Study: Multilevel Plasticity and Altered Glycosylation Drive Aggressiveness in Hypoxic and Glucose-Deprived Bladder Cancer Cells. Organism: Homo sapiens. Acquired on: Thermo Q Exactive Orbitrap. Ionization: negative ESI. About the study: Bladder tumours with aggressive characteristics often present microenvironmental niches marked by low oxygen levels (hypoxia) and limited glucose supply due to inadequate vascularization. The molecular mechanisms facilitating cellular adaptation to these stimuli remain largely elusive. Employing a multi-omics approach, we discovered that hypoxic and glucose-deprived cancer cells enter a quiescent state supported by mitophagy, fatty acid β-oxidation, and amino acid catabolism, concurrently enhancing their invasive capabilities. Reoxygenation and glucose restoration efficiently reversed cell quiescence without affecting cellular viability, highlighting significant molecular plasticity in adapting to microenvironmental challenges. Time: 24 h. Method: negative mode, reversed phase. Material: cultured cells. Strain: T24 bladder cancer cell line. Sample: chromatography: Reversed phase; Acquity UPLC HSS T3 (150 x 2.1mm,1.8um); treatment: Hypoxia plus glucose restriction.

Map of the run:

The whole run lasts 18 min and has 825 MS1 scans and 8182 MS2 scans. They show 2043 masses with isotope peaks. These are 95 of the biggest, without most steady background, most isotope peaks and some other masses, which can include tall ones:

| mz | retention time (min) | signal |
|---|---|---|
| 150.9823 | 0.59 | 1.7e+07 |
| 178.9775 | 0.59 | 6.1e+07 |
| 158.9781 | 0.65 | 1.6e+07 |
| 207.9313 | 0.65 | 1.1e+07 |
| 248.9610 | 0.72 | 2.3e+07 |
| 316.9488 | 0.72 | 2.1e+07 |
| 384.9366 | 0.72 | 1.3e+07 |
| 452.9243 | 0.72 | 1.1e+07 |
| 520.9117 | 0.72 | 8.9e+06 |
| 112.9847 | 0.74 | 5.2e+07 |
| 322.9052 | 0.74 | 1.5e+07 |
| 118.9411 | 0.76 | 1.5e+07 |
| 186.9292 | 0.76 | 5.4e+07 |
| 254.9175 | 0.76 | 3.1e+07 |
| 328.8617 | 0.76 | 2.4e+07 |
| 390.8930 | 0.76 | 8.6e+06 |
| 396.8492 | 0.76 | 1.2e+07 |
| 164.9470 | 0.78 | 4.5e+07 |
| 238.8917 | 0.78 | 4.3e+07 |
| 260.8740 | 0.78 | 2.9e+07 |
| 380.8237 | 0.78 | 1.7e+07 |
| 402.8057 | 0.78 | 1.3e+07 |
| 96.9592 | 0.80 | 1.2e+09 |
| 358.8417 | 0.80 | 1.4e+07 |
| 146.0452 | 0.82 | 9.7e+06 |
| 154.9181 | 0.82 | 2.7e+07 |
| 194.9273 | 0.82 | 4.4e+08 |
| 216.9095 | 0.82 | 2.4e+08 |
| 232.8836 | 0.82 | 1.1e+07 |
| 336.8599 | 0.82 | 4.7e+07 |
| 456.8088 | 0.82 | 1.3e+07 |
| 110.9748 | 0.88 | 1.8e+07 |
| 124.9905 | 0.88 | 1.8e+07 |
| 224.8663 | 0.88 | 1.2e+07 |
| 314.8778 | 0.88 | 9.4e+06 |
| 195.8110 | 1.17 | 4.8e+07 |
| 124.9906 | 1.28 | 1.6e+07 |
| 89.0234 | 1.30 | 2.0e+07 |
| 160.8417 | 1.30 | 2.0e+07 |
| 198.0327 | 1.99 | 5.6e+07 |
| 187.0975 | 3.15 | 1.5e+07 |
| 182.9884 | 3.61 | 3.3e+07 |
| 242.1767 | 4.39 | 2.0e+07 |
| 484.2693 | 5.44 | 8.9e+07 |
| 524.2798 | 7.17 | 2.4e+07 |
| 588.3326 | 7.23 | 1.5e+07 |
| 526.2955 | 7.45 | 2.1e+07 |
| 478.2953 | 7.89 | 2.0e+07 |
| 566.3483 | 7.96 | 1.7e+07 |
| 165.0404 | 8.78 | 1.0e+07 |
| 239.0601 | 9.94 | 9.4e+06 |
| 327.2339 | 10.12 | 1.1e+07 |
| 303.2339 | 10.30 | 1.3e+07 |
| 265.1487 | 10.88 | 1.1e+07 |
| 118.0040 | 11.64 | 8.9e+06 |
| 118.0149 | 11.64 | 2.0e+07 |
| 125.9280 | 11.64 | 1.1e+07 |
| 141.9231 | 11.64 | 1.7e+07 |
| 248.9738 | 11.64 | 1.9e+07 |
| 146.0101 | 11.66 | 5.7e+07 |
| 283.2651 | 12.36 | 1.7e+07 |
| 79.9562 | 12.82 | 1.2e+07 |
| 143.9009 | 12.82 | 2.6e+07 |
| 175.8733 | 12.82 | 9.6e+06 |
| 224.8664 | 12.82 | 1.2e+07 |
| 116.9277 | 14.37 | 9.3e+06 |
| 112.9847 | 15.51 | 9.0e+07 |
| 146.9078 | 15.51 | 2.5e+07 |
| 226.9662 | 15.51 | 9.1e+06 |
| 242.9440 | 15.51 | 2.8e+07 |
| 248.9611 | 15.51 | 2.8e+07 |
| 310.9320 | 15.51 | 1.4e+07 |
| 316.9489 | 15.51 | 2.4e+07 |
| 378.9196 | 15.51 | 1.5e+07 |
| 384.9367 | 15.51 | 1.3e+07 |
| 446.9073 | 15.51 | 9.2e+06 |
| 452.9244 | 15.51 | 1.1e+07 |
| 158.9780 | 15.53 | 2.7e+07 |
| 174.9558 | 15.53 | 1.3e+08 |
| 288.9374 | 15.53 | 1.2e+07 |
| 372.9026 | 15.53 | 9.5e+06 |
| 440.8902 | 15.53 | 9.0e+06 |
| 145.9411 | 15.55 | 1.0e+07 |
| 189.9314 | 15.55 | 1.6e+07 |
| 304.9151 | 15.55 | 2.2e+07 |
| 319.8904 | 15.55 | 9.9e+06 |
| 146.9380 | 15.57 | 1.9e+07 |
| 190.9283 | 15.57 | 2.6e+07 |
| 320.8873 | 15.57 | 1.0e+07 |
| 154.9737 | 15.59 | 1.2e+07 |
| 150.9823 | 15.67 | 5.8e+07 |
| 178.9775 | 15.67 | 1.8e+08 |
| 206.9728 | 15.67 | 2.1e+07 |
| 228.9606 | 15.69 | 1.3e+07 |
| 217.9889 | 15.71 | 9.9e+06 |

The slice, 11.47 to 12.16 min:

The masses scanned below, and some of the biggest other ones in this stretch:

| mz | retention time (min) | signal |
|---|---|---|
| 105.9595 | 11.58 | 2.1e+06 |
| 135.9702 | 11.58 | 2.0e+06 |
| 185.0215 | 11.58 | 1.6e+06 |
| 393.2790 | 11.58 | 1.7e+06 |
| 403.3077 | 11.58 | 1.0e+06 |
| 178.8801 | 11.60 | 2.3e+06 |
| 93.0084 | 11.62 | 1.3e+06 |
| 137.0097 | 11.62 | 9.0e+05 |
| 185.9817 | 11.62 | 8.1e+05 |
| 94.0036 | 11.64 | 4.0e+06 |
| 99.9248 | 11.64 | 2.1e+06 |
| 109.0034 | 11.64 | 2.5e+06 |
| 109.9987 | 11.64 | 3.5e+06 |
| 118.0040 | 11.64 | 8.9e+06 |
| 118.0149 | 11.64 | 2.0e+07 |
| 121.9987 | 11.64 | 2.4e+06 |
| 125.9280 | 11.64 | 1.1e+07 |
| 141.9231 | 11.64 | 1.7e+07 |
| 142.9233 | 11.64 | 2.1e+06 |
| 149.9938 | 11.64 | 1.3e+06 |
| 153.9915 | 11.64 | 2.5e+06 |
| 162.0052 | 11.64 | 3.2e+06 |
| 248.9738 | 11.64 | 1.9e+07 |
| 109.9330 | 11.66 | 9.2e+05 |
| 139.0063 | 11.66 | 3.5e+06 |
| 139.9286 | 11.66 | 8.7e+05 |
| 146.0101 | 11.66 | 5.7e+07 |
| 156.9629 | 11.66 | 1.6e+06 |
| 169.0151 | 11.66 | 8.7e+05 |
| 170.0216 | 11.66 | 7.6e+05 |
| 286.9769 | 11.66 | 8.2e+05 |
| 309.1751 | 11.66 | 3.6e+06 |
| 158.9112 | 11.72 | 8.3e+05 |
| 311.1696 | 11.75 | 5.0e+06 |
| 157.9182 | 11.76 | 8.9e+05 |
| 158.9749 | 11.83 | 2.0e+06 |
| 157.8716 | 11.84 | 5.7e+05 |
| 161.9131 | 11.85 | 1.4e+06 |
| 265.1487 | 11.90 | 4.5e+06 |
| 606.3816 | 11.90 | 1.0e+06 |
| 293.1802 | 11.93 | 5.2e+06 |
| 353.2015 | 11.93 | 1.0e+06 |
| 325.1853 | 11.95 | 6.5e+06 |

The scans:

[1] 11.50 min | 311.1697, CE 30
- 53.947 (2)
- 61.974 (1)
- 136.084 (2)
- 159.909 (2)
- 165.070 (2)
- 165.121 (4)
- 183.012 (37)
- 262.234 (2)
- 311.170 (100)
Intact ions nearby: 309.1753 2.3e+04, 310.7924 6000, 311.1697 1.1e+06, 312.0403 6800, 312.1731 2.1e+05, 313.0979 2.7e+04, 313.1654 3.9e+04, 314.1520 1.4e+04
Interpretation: Likely formula C17H28O3S ([M-H]-, ion C17H27O3S-). Class: Benzene and substituted derivatives. This scan alone may not settle the call.
Peak assignments:
311.170 C17H27O3S- precursor
183.012 C8H7O3S- loss of C9H20
Chance of each structure for C17H28O3S [M-H]-:
4-undecan-3-ylbenzenesulfonic acid, CCCCCCCCC(CC)c1ccc(S(=O)(=O)O)cc1 (0.12)
4-undecan-6-ylbenzenesulfonic acid, CCCCCC(CCCCC)c1ccc(S(=O)(=O)O)cc1 (0.10)
C11-LAS, CCCCCCC(CCCC)c1ccc(S(=O)(=O)O)cc1 (0.06)
4-undecan-2-ylbenzenesulfonic acid, CCCCCCCCCC(C)c1ccc(S(=O)(=O)O)cc1 (0.06)
not listed (0.66)

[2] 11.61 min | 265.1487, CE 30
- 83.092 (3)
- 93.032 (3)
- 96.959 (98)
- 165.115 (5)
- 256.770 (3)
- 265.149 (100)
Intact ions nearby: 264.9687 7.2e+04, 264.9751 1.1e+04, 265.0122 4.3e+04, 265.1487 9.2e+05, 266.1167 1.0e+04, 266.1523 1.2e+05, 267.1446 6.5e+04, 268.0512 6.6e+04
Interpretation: Ion formula C12H25O4S-; adduct and structure open. This scan alone may not settle the call.

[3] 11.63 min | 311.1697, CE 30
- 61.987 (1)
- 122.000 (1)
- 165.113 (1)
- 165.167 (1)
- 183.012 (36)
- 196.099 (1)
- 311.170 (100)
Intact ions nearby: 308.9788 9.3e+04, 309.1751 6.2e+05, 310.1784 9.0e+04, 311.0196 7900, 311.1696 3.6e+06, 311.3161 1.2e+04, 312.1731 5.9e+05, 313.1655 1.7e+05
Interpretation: Likely formula C17H28O3S ([M-H]-, ion C17H27O3S-). This scan alone may not settle the call.
Peak assignments:
311.170 C17H27O3S- precursor
183.012 C8H7O3S- loss of C9H20
Chance of each structure for C17H28O3S [M-H]-:
4-undecan-3-ylbenzenesulfonic acid, CCCCCCCCC(CC)c1ccc(S(=O)(=O)O)cc1 (0.12)
4-undecan-6-ylbenzenesulfonic acid, CCCCCC(CCCCC)c1ccc(S(=O)(=O)O)cc1 (0.10)
C11-LAS, CCCCCCC(CCCC)c1ccc(S(=O)(=O)O)cc1 (0.06)
4-undecan-2-ylbenzenesulfonic acid, CCCCCCCCCC(C)c1ccc(S(=O)(=O)O)cc1 (0.06)
not listed (0.66)

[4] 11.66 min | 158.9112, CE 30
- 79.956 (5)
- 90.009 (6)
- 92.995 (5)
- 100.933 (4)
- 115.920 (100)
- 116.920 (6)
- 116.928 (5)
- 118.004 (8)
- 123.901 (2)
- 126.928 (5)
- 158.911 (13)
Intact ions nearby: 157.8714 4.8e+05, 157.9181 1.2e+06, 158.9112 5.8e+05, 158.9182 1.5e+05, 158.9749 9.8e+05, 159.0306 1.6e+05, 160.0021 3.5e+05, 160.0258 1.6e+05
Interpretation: Likely inorganic or metal-containing ion. The spectrum may be mixed.

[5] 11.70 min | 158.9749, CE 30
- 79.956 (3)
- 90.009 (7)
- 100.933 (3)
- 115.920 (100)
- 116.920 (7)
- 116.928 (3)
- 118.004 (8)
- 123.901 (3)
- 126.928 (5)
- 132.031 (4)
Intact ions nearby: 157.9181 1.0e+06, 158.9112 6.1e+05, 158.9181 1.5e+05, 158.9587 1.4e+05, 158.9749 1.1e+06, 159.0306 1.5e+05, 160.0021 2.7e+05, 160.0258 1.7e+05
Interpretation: Likely inorganic or metal-containing ion. The spectrum may be mixed.

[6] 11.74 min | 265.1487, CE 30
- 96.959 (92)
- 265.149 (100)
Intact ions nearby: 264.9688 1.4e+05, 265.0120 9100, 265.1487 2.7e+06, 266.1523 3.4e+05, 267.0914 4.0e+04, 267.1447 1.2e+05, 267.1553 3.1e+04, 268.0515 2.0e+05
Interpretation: Ion formula C12H25O4S-; adduct and structure open. This scan alone may not settle the call.

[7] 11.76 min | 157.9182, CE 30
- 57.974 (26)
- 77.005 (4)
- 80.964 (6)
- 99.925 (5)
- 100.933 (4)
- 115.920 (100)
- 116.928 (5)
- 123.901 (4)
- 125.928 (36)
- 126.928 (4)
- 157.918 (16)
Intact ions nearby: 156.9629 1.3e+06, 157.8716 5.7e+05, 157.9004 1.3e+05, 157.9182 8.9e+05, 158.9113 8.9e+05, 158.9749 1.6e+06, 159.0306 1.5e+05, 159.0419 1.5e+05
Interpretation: Likely inorganic or metal-containing ion.

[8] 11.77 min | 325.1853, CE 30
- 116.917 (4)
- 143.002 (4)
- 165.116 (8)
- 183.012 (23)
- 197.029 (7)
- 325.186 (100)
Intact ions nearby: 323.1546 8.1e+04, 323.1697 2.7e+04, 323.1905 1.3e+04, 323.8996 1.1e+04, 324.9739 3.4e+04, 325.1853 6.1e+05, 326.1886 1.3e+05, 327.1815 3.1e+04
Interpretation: [M-H]- of C18H30O3S; a weak lead is Dodecylbenzenesulfonic acid, CCCCCCCCCCCCc1ccc(S(=O)(=O)O)cc1 or something close to it. Class: Benzene and substituted derivatives. This scan alone may not settle the call.
Peak assignments:
325.186 C18H29O3S- precursor
197.029 C9H9O3S- loss of C9H20
183.012 C8H7O3S- loss of C10H22

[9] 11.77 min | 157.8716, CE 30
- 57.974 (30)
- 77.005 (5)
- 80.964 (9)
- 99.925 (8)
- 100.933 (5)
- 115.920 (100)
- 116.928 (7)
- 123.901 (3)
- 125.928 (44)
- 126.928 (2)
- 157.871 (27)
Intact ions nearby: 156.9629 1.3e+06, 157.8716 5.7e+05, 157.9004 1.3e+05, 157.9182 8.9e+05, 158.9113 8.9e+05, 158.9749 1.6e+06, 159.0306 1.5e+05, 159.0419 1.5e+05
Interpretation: Likely inorganic or metal-containing ion. The spectrum may be mixed.

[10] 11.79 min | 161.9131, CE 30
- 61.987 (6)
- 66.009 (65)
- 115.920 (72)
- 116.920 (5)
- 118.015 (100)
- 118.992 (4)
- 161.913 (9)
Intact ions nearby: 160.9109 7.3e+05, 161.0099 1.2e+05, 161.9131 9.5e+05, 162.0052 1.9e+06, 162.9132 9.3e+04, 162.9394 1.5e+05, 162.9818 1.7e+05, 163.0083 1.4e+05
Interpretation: Likely inorganic or metal-containing ion. The spectrum may be mixed.

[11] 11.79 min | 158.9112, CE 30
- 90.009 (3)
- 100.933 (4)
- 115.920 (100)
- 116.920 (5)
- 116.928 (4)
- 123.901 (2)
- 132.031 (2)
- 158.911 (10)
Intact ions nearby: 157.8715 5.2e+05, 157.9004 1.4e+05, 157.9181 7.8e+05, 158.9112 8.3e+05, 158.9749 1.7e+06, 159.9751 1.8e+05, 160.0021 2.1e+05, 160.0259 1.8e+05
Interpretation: Likely inorganic or metal-containing ion. The spectrum may be mixed.

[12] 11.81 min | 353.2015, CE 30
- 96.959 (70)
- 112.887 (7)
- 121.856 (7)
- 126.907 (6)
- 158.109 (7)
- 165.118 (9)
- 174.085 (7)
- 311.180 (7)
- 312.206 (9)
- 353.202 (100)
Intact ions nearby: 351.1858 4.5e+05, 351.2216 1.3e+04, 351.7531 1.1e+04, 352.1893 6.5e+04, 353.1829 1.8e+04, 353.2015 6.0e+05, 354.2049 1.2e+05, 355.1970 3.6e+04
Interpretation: Ion formula C16H33O6S-; adduct and structure open. Another ion of the same compound would help confirm this.

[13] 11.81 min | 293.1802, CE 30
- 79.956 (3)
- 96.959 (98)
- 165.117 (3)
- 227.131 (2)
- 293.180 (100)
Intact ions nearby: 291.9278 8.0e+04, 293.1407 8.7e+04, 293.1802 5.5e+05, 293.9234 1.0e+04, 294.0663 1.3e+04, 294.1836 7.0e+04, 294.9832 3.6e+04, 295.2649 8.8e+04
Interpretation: Ion formula C14H29O4S-; adduct and structure open. This scan alone may not settle the call.

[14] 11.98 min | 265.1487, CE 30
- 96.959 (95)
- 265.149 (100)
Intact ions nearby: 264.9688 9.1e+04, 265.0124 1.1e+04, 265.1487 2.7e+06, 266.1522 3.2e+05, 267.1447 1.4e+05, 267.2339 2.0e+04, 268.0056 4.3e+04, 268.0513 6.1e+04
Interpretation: Ion formula C12H25O4S-; adduct and structure open. This scan alone may not settle the call.

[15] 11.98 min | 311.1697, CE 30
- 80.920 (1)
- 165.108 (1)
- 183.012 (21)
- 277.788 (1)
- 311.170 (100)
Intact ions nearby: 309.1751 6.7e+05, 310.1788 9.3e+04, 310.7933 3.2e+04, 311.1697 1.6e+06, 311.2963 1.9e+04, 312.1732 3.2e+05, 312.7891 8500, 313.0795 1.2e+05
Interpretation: Ion formula C17H27O3S-; adduct and structure open. This scan alone may not settle the call.

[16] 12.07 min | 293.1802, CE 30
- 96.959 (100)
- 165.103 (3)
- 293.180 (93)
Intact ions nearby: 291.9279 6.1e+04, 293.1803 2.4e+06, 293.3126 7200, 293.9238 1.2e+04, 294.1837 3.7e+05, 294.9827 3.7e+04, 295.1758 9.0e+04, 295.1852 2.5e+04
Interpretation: Ion formula C14H29O4S-; adduct and structure open. This scan alone may not settle the call.

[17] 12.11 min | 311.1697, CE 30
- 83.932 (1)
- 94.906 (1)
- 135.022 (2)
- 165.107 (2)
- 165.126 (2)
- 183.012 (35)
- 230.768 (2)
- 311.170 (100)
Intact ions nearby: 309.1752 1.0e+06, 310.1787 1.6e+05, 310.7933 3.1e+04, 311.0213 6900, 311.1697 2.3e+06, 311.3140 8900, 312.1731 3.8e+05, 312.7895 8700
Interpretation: Likely formula C17H28O3S ([M-H]-, ion C17H27O3S-). This scan alone may not settle the call.
Peak assignments:
311.170 C17H27O3S- precursor
183.012 C8H7O3S- loss of C9H20
Chance of each structure for C17H28O3S [M-H]-:
4-undecan-3-ylbenzenesulfonic acid, CCCCCCCCC(CC)c1ccc(S(=O)(=O)O)cc1 (0.12)
4-undecan-6-ylbenzenesulfonic acid, CCCCCC(CCCCC)c1ccc(S(=O)(=O)O)cc1 (0.10)
C11-LAS, CCCCCCC(CCCC)c1ccc(S(=O)(=O)O)cc1 (0.06)
4-undecan-2-ylbenzenesulfonic acid, CCCCCCCCCC(C)c1ccc(S(=O)(=O)O)cc1 (0.06)
not listed (0.66)

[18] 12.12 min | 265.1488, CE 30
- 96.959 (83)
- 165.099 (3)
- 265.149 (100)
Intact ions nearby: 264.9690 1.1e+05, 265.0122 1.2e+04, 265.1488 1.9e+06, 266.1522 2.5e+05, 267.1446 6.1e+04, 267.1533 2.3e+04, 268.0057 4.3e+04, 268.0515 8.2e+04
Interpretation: Ion formula C12H25O4S-; adduct and structure open. This scan alone may not settle the call.

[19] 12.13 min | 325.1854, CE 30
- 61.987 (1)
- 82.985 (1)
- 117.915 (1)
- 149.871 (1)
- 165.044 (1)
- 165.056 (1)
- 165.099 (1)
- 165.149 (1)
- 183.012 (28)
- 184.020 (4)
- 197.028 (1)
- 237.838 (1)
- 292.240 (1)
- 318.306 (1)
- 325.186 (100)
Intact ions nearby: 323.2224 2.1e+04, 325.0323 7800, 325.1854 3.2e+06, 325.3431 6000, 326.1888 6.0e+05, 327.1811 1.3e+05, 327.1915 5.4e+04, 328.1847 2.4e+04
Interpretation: Likely formula C18H30O3S ([M-H]-, ion C18H29O3S-). This scan alone may not settle the call.
Peak assignments:
325.186 C18H29O3S- precursor
197.028 C9H9O3S- loss of C9H20
184.020 C8H8O3S-•
183.012 C8H7O3S- loss of C10H22
Chance of each structure for C18H30O3S [M-H]-:
4-dodecan-3-ylbenzenesulfonic acid, CCCCCCCCCC(CC)c1ccc(S(=O)(=O)O)cc1 (0.16)
4-dodecan-6-ylbenzenesulfonic acid, CCCCCCC(CCCCC)c1ccc(S(=O)(=O)O)cc1 (0.11)
4-dodecan-2-ylbenzenesulfonic acid, CCCCCCCCCCC(C)c1ccc(S(=O)(=O)O)cc1 (0.06)
Dodecylbenzenesulfonic acid, CCCCCCCCCCCCc1ccc(S(=O)(=O)O)cc1 (0.05)
not listed (0.62)

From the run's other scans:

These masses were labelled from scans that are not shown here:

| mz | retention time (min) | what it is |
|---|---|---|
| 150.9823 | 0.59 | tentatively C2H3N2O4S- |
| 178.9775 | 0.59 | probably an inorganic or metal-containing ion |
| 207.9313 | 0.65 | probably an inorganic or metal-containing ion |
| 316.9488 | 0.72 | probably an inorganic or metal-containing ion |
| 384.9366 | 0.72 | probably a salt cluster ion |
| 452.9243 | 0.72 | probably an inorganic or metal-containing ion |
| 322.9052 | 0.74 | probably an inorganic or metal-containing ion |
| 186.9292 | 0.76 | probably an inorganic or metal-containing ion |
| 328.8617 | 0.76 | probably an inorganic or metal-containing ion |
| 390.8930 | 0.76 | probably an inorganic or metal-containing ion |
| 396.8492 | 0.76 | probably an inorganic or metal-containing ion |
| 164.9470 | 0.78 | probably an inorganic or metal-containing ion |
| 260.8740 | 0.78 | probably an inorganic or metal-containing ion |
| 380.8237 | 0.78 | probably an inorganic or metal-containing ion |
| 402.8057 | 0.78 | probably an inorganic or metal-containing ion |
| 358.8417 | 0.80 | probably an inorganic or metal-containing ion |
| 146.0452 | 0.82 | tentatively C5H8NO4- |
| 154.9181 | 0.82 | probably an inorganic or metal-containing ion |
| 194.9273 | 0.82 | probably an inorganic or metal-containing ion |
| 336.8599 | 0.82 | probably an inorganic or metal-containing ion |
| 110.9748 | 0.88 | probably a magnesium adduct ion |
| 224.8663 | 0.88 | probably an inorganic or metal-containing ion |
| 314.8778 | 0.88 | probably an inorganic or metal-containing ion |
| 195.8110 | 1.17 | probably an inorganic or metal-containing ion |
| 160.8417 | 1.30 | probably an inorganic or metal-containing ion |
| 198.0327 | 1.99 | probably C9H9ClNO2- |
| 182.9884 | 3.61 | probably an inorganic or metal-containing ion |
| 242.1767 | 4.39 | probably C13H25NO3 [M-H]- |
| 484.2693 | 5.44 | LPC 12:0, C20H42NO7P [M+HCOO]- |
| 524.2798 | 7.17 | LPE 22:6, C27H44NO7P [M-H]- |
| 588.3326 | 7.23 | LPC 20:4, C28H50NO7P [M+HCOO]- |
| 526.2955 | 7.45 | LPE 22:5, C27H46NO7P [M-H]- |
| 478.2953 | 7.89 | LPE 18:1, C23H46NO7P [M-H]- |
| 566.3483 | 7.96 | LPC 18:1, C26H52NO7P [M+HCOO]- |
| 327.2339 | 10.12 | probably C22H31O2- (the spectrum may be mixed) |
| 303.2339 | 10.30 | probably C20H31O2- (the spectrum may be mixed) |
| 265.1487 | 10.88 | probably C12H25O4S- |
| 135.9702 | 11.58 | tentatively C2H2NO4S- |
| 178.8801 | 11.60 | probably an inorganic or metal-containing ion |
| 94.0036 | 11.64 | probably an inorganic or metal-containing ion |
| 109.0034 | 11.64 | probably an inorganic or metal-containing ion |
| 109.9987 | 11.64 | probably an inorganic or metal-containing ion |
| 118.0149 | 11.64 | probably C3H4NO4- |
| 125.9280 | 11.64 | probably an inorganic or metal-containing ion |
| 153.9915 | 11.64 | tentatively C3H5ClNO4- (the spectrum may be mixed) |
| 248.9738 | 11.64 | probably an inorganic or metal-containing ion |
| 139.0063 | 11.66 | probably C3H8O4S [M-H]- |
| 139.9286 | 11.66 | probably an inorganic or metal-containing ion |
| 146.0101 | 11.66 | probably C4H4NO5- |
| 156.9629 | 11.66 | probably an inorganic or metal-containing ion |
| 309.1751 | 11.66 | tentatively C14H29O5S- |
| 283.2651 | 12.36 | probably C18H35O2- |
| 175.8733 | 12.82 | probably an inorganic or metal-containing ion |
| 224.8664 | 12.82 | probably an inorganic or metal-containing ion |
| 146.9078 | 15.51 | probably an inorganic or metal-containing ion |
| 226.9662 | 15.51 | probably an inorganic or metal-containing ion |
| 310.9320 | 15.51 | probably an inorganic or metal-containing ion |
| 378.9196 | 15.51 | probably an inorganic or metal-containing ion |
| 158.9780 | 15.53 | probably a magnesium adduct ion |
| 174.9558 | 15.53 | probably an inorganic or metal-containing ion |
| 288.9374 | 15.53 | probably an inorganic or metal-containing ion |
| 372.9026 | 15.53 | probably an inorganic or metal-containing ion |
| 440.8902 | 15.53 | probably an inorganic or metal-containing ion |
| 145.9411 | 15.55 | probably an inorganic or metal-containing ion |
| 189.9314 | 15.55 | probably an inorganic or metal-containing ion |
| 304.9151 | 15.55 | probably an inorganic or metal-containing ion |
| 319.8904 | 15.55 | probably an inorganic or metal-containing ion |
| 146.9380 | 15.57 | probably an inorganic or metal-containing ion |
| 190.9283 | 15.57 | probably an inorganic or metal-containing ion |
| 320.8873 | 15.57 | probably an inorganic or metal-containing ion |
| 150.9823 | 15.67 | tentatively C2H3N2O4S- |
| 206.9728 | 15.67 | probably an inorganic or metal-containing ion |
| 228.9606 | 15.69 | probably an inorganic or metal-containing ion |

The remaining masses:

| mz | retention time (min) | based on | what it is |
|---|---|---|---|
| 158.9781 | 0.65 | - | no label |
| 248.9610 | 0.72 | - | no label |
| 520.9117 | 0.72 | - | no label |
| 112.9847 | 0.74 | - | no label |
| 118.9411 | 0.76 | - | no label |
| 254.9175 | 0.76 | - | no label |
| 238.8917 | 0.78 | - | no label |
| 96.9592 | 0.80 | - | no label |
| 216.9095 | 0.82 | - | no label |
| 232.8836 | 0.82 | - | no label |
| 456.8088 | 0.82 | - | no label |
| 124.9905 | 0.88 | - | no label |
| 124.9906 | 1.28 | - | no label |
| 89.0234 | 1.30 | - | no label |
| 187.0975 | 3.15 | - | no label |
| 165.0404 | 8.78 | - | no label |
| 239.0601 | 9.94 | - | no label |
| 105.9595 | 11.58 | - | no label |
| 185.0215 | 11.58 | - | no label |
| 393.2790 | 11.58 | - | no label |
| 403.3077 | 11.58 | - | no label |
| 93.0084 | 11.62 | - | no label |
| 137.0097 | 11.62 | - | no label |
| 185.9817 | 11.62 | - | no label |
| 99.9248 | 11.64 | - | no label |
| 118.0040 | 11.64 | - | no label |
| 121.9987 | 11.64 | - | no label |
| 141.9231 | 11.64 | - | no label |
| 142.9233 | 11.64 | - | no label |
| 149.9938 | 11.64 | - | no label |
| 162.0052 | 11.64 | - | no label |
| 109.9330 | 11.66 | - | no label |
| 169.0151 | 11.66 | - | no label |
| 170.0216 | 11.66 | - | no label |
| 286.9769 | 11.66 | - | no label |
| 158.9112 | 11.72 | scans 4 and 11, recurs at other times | probably an inorganic or metal-containing ion (perhaps background, or a peak's tail) |
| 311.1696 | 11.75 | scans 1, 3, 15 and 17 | probably C17H28O3S [M-H]- |
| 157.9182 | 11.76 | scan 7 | probably an inorganic or metal-containing ion |
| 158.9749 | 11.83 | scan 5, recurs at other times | probably an inorganic or metal-containing ion (perhaps background, or a peak's tail) |
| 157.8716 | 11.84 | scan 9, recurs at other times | probably an inorganic or metal-containing ion (perhaps background, or a peak's tail) |
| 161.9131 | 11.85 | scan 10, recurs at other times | probably an inorganic or metal-containing ion (perhaps background, or a peak's tail) |
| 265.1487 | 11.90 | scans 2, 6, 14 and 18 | probably C12H25O4S- |
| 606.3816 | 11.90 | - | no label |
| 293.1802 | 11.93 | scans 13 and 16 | probably C14H29O4S- |
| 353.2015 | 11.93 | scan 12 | probably C16H33O6S- |
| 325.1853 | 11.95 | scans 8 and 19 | tentatively Dodecylbenzenesulfonic acid or an isomer, C18H30O3S [M-H]-, usually a lab contaminant |
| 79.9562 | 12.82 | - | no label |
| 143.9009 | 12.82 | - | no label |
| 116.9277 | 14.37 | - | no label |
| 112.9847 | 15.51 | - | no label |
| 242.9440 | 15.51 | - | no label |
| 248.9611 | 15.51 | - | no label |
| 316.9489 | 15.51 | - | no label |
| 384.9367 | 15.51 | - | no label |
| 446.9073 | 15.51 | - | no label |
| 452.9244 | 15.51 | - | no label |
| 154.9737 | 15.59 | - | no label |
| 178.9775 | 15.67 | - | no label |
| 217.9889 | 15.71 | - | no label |